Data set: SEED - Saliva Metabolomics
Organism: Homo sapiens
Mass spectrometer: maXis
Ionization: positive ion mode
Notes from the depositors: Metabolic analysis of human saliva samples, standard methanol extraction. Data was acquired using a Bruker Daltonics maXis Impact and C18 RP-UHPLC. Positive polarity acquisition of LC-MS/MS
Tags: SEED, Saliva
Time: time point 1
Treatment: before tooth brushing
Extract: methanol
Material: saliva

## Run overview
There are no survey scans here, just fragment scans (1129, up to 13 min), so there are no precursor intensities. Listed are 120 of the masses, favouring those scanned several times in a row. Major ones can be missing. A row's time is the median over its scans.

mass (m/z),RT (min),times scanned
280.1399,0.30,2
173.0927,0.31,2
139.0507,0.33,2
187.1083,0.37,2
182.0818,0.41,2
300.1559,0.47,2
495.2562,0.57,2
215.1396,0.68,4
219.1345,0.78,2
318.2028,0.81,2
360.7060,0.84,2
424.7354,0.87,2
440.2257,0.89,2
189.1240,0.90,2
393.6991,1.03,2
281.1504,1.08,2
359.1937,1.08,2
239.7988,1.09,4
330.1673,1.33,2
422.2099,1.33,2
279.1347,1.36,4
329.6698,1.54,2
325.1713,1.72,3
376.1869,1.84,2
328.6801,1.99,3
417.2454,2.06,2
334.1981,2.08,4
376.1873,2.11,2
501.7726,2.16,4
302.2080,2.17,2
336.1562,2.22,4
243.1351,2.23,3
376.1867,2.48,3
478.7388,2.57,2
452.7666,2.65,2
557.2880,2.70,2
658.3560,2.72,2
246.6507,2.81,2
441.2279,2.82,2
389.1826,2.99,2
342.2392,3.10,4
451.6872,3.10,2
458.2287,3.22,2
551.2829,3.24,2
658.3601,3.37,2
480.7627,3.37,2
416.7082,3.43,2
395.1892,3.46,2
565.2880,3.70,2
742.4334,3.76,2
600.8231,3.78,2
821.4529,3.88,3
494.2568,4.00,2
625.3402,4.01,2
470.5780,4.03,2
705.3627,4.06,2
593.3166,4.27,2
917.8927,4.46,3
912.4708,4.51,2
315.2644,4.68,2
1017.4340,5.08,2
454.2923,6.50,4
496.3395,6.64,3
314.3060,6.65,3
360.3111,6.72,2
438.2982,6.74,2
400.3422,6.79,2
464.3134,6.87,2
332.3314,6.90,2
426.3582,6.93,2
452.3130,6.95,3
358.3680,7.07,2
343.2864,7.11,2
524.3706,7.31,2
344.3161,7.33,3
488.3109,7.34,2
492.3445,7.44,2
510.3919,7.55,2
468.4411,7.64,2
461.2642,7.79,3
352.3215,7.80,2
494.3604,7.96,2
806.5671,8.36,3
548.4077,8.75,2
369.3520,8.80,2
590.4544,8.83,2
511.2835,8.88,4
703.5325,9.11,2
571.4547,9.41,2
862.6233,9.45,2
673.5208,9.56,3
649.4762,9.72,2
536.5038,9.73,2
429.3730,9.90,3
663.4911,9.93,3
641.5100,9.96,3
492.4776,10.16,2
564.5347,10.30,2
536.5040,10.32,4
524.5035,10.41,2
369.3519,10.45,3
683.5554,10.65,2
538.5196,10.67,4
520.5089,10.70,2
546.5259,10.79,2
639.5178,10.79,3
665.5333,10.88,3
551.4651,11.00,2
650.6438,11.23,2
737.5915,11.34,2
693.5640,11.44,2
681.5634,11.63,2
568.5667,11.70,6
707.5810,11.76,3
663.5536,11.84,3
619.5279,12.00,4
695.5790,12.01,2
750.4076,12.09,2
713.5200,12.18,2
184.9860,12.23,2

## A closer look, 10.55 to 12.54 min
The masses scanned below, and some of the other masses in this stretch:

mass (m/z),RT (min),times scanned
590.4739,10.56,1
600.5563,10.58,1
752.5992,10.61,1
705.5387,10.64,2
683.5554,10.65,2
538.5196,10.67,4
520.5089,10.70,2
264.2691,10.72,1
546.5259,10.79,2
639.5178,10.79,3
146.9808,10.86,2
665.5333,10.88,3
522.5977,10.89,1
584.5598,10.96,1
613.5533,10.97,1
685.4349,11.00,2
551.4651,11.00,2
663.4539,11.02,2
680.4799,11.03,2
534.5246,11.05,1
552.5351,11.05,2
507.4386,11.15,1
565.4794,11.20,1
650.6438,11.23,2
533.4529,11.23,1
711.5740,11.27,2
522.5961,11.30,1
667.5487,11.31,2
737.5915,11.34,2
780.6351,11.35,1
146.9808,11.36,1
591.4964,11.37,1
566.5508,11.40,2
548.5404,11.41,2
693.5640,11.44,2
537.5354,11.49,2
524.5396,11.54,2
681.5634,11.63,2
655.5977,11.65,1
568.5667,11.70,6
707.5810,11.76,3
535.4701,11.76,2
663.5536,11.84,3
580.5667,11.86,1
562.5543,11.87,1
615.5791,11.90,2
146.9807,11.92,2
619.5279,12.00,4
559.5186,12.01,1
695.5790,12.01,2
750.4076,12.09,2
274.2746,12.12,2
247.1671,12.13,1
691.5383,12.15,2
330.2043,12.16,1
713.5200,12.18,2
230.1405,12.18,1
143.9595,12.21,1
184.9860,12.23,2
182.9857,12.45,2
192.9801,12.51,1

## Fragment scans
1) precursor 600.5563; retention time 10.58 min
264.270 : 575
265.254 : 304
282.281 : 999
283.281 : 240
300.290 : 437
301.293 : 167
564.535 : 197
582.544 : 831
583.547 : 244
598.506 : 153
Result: Ion C36H74NO5+, likely [M+H]+ of C36H73NO5; structure open.
Peak formulas, by exact mass: 582.544 C36H72NO4+ (H2O lost); 564.535 C36H70NO3+ (2 H2O lost); 300.290 C18H38NO2+; 282.281 C18H36NO+; 265.254 C18H33O+; 264.270 C18H34N+

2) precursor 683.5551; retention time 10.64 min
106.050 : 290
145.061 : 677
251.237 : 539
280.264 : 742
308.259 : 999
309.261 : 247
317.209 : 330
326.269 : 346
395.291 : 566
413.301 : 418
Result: Ion C39H75N2O7+, likely [M+H]+ of C39H74N2O7; structure open. Likely class: Carboxylic acids and derivatives.
Peak formulas, by exact mass: 413.301 C22H41N2O5+; 395.291 C22H39N2O4+; 326.269 C19H36NO3+; 317.209 C15H29N2O5+; 308.259 C19H34NO2+; 280.264 C18H34NO+; 251.237 C17H31O+; 145.061 C5H9N2O3+; 106.050 C3H8NO3+
Possible structures for C39H74N2O7 [M+H]+ (probability): CC(C)CCCCCCCCCCCCCC(=O)OC(CCCCCCCCCCCC(C)C)CC(=O)NCC(=O)NC(CO)C(=O)O 0.43; CCCCCCCCCCCCCCCCC(=O)OC(CCCCCCCC)CCCCCCCC(=O)NCC(=O)NC(CO)C(=O)O 0.21; not listed 0.36

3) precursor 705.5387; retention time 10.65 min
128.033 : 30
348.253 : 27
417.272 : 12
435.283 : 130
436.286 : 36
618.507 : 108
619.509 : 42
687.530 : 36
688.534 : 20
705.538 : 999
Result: Elutes with scan 2, and the two masses fit one molecule, C39H74N2O7, as [M+H]+ there and [M+Na]+ here. The ion is then C39H74N2NaO7+.
Peak formulas, by exact mass: 688.534 C39H73N2NaO6+•; 687.530 C39H72N2NaO6+ (H2O lost); 618.507 C36H69NNaO5+ (C3H5NO2 lost); 435.283 C22H40N2NaO5+; 417.272 C22H38N2NaO4+; 128.033 C3H7NNaO3+
Possible structures for C39H74N2O7 [M+Na]+ (probability): CC(C)CCCCCCCCCCCCCC(=O)OC(CCCCCCCCCCCC(C)C)CC(=O)NCC(=O)NC(CO)C(=O)O 0.28; CCCCCCCCCCCCCCCCC(=O)OC(CCCCCCCC)CCCCCCCC(=O)NCC(=O)NC(CO)C(=O)O 0.21; not listed 0.51

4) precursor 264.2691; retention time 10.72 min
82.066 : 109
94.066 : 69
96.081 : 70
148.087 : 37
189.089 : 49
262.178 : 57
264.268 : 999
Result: Composition C18H34N+; not identified further. May be an in-source fragment.
Peak formulas, by exact mass: 264.268 C18H34N+ precursor; 96.081 C6H10N+ (C12H24 lost); 94.066 C6H8N+ (C12H26 lost); 82.066 C5H8N+ (C13H26 lost)

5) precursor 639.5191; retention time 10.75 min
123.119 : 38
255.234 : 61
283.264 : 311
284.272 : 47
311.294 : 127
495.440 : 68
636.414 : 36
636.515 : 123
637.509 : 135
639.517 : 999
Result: Tentative formulas, best first: C38H71O7+, score 0.38. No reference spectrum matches.

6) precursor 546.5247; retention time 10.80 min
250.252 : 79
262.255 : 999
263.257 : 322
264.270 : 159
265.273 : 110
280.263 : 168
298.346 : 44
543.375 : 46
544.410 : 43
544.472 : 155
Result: Ion formula probably C36H68NO2+. This ion alone may not settle the call.
Peak formulas, by exact mass: 280.263 C18H34NO+; 264.270 C18H34N+; 262.255 C18H32N+

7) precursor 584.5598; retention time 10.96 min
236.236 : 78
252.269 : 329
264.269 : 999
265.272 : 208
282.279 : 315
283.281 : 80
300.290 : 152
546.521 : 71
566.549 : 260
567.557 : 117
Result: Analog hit: Cer 36:1;O2 | [M+H]+ | delta +18.0106 | +H2O. Ion formula C36H74NO4+. The link is tentative.
Peak formulas, by exact mass: 566.549 C36H72NO3+ (H2O lost); 300.290 C18H38NO2+; 282.279 C18H36NO+; 264.269 C18H34N+; 252.269 C17H34N+

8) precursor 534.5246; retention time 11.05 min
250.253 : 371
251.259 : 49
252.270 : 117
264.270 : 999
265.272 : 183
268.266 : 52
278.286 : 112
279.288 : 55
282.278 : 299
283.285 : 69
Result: [M+H-H2O]+ of Cer 35:1;O2, C35H69NO3 (rule-based lipid annotation). Sum composition; the individual chains are not resolved.
Peak formulas, by exact mass: 282.278 C18H36NO+; 278.286 C19H36N+; 268.266 C17H34NO+; 264.270 C18H34N+; 252.270 C17H34N+; 250.253 C17H32N+

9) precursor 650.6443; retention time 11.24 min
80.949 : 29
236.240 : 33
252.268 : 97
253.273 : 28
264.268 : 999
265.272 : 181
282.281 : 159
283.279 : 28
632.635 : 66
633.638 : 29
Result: ceramide; Cer 18:1;O2/24:0; C42H83NO3; [M+H]+. Double-bond positions are not determined.
Peak formulas, by exact mass: 632.635 C42H82NO2+ (H2O lost); 282.281 C18H36NO+; 264.268 C18H34N+

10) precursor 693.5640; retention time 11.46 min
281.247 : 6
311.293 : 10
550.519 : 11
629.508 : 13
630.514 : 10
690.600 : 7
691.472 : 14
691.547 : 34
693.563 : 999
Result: Likely inorganic or metal-containing ion.

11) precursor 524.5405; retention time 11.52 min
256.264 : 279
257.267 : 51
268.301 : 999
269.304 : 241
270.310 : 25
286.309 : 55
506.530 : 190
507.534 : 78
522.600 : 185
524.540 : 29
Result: Ion C34H70NO2+, likely [M+H]+ of C34H69NO2; structure open.
Peak formulas, by exact mass: 524.540 C34H70NO2+ precursor; 506.530 C34H68NO+ (H2O lost); 268.301 C18H38N+; 256.264 C16H34NO+

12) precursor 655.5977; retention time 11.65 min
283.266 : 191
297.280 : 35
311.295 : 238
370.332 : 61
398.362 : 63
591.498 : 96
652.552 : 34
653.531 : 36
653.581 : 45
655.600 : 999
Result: [M+H]+ of C39H78N2O5; a weak lead is CCCCCCCCCCCCCCCC(=O)N(CCO)CC(O)CN(CCO)C(=O)CCCCCCCCCCCCCCC or something close to it.

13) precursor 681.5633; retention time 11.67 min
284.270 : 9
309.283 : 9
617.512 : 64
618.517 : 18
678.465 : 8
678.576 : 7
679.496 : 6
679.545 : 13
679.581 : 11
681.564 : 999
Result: Likely inorganic or metal-containing ion.

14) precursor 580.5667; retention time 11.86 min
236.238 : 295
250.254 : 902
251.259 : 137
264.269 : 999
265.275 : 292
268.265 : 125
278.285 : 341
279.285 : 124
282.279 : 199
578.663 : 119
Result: Lipid: Cer 37:1;O2 (C37H73NO3, [M+H]+). Sum composition; the individual chains are not resolved.
Peak formulas, by exact mass: 282.279 C18H36NO+; 278.285 C19H36N+; 268.265 C17H34NO+; 264.269 C18H34N+; 250.254 C17H32N+; 236.238 C16H30N+

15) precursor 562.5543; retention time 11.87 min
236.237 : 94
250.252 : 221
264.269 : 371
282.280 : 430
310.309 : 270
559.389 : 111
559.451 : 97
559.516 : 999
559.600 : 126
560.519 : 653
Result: Elutes with scan 14, and together they fit one molecule, C37H73NO3, as [M+H]+ there and [M+H-H2O]+ here. Fragments are those of a ceramide. Mass fits Cer 37:1;O2, C37H73NO3, as [M+H-H2O]+.
Peak formulas, by exact mass: 282.280 C18H36NO+; 264.269 C18H34N+; 236.237 C16H30N+

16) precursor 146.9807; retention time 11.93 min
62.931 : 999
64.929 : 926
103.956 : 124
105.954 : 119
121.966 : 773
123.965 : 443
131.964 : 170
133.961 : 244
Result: Likely inorganic or metal-containing ion.

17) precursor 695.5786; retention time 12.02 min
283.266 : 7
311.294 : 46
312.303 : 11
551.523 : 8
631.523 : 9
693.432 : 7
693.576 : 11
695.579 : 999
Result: Tentative formulas, best first: C49H75O2+, score 0.13. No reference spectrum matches.

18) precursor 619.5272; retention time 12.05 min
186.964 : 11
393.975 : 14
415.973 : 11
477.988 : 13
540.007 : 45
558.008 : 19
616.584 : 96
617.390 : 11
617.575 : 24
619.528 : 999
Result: Likely inorganic or metal-containing ion. A better scan would help confirm this.

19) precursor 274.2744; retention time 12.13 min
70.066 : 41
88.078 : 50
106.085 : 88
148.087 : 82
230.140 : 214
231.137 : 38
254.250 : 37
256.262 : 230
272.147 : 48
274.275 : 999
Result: Composition C16H36NO2+; not identified further. A better scan would help confirm this.

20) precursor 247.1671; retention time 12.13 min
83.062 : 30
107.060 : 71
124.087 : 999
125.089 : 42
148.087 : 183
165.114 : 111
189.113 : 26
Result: Ion formula probably C12H19N6+.
Peak formulas, by exact mass: 165.114 C8H13N4+ (C4H6N2 lost); 148.087 C8H10N3+ (C4H9N3 lost); 124.087 C6H10N3+ (C6H9N3 lost); 107.060 C6H7N2+ (C6H12N4 lost)

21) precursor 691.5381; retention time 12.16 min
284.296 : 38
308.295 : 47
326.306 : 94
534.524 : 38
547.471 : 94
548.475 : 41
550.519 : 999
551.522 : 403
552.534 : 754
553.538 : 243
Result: Ion formula probably C37H76N2O7P+.
Peak formulas, by exact mass: 552.534 C35H70NO3+ (C2H6NO4P lost); 550.519 C35H68NO3+ (C2H8NO4P lost); 326.306 C20H40NO2+; 308.295 C20H38NO+

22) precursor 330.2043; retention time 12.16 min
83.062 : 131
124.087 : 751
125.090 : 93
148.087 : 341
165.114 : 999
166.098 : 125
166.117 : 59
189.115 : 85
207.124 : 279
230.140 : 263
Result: Fragments with one fitting formula: 166.098 C8H12N3O+, 124.087 C6H10N3+, 83.062 C4H7N2+. Formula: undetermined. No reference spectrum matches.

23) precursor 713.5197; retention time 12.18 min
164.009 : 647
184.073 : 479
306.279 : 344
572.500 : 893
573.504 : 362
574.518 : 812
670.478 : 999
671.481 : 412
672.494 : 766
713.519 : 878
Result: Ion formula probably C37H75N2NaO7P+.
Peak formulas, by exact mass: 713.519 C37H75N2NaO7P+ precursor; 672.494 C35H72NNaO7P+ (C2H3N lost); 670.478 C35H70NNaO7P+ (C2H5N lost); 574.518 C35H69NNaO3+ (C2H6NO4P lost); 572.500 C35H67NNaO3+ (C2H8NO4P lost); 164.009 C2H8NNaO4P+

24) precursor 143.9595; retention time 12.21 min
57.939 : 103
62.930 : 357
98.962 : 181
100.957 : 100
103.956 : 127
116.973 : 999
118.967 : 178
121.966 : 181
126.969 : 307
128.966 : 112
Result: Likely inorganic or metal-containing ion.

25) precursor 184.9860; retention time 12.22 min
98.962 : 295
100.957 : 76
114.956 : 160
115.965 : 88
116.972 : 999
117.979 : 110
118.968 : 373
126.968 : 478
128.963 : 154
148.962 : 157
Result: Likely inorganic or metal-containing ion.

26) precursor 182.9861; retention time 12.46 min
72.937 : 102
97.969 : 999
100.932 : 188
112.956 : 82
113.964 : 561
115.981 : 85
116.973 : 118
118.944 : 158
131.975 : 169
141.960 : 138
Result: Likely inorganic or metal-containing ion.

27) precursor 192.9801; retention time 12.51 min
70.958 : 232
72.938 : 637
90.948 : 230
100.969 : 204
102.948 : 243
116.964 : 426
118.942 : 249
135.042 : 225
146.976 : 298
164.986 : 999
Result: Likely inorganic or metal-containing ion.

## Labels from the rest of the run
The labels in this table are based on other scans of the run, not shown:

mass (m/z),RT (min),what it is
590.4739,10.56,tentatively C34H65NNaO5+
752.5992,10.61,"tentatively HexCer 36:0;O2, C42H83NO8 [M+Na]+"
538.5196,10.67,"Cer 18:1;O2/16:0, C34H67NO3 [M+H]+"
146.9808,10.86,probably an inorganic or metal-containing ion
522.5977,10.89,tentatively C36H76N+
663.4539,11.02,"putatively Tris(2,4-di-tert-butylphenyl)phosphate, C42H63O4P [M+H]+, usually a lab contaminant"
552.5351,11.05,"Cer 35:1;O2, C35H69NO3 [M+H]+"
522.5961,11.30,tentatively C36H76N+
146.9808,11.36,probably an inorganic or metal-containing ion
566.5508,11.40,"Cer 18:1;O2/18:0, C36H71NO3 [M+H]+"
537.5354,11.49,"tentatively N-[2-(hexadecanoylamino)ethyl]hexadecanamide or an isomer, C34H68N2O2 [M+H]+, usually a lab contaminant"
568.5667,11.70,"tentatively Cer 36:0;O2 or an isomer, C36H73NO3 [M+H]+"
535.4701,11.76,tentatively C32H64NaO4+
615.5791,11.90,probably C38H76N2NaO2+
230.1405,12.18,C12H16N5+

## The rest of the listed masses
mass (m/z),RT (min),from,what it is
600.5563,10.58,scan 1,probably C36H73NO5 [M+H]+
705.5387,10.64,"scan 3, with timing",probably [M+Na]+ of the molecule that gives 683.5554 (C39H74N2O7)
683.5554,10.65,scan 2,probably C39H74N2O7 [M+H]+
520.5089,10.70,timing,probably [M+H-H2O]+ of the molecule that gives 538.5196 (Cer 18:1;O2/16:0)
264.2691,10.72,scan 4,C18H34N+
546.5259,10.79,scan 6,tentatively C36H68NO2+
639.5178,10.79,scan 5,unlabelled
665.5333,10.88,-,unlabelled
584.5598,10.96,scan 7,C36H74NO4+
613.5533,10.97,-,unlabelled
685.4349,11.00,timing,"probably [M+Na]+ of the molecule that gives 663.4539 (putatively Tris(2,4-di-tert-butylphenyl)phosphate), usually a lab contaminant"
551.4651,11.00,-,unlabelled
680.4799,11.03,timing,"probably [M+NH4]+ of the molecule that gives 663.4539 (putatively Tris(2,4-di-tert-butylphenyl)phosphate), usually a lab contaminant"
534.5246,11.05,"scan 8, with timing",probably [M+H-H2O]+ of the molecule that gives 552.5351 (Cer 35:1;O2)
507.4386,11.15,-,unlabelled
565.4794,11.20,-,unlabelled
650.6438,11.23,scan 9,"Cer 18:1;O2/24:0, C42H83NO3 [M+H]+"
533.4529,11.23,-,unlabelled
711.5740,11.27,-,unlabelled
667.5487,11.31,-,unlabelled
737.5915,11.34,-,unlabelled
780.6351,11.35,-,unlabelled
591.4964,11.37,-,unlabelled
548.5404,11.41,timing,probably [M+H-H2O]+ of the molecule that gives 566.5508 (Cer 18:1;O2/18:0)
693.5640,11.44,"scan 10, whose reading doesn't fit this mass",unlabelled
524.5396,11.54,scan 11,probably C34H69NO2 [M+H]+
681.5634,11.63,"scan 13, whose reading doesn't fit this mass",unlabelled
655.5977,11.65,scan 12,"tentatively CCCCCCCCCCCCCCCC(=O)N(CCO)CC(O)CN(CCO)C(=O)CCCCCCCCCCCCCCC or an isomer, C39H78N2O5 [M+H]+, usually a lab contaminant"
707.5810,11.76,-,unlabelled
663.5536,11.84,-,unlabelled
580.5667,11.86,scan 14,"Cer 37:1;O2, C37H73NO3 [M+H]+"
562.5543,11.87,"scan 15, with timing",probably [M+H-H2O]+ of the molecule that gives 580.5667 (Cer 37:1;O2)
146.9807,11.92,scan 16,probably an inorganic or metal-containing ion
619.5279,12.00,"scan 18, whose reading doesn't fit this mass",unlabelled
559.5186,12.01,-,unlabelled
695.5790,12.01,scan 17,unlabelled
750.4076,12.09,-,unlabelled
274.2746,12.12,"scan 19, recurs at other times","probably C16H36NO2+ (perhaps background, or a peak's tail)"
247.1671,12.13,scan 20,tentatively C12H19N6+
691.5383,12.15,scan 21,tentatively C37H76N2O7P+
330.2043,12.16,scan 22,unlabelled
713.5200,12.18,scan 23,tentatively C37H75N2NaO7P+
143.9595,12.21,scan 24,probably an inorganic or metal-containing ion
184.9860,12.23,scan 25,probably an inorganic or metal-containing ion
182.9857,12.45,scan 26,probably an inorganic or metal-containing ion
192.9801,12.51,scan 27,probably an inorganic or metal-containing ion

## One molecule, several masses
- At 10.65 min, 2 masses probably come from one molecule, C39H74N2O7: 683.5554 [M+H]+ and 705.5387 [M+Na]+.
- At 10.67 min, 2 masses probably come from one molecule, Cer 18:1;O2/16:0 (C34H67NO3): 538.5196 [M+H]+ and 520.5089 [M+H-H2O]+.
- At 11.02 min, 3 masses probably come from one molecule, putatively Tris(2,4-di-tert-butylphenyl)phosphate (C42H63O4P), usually a lab contaminant: 663.4539 [M+H]+, 685.4349 [M+Na]+ and 680.4799 [M+NH4]+.
- At 11.05 min, 2 masses probably come from one molecule, Cer 35:1;O2 (C35H69NO3): 552.5351 [M+H]+ and 534.5246 [M+H-H2O]+.
- At 11.40 min, 2 masses probably come from one molecule, Cer 18:1;O2/18:0 (C36H71NO3): 566.5508 [M+H]+ and 548.5404 [M+H-H2O]+.
- At 11.86 min, 2 masses probably come from one molecule, Cer 37:1;O2 (C37H73NO3): 580.5667 [M+H]+ and 562.5543 [M+H-H2O]+.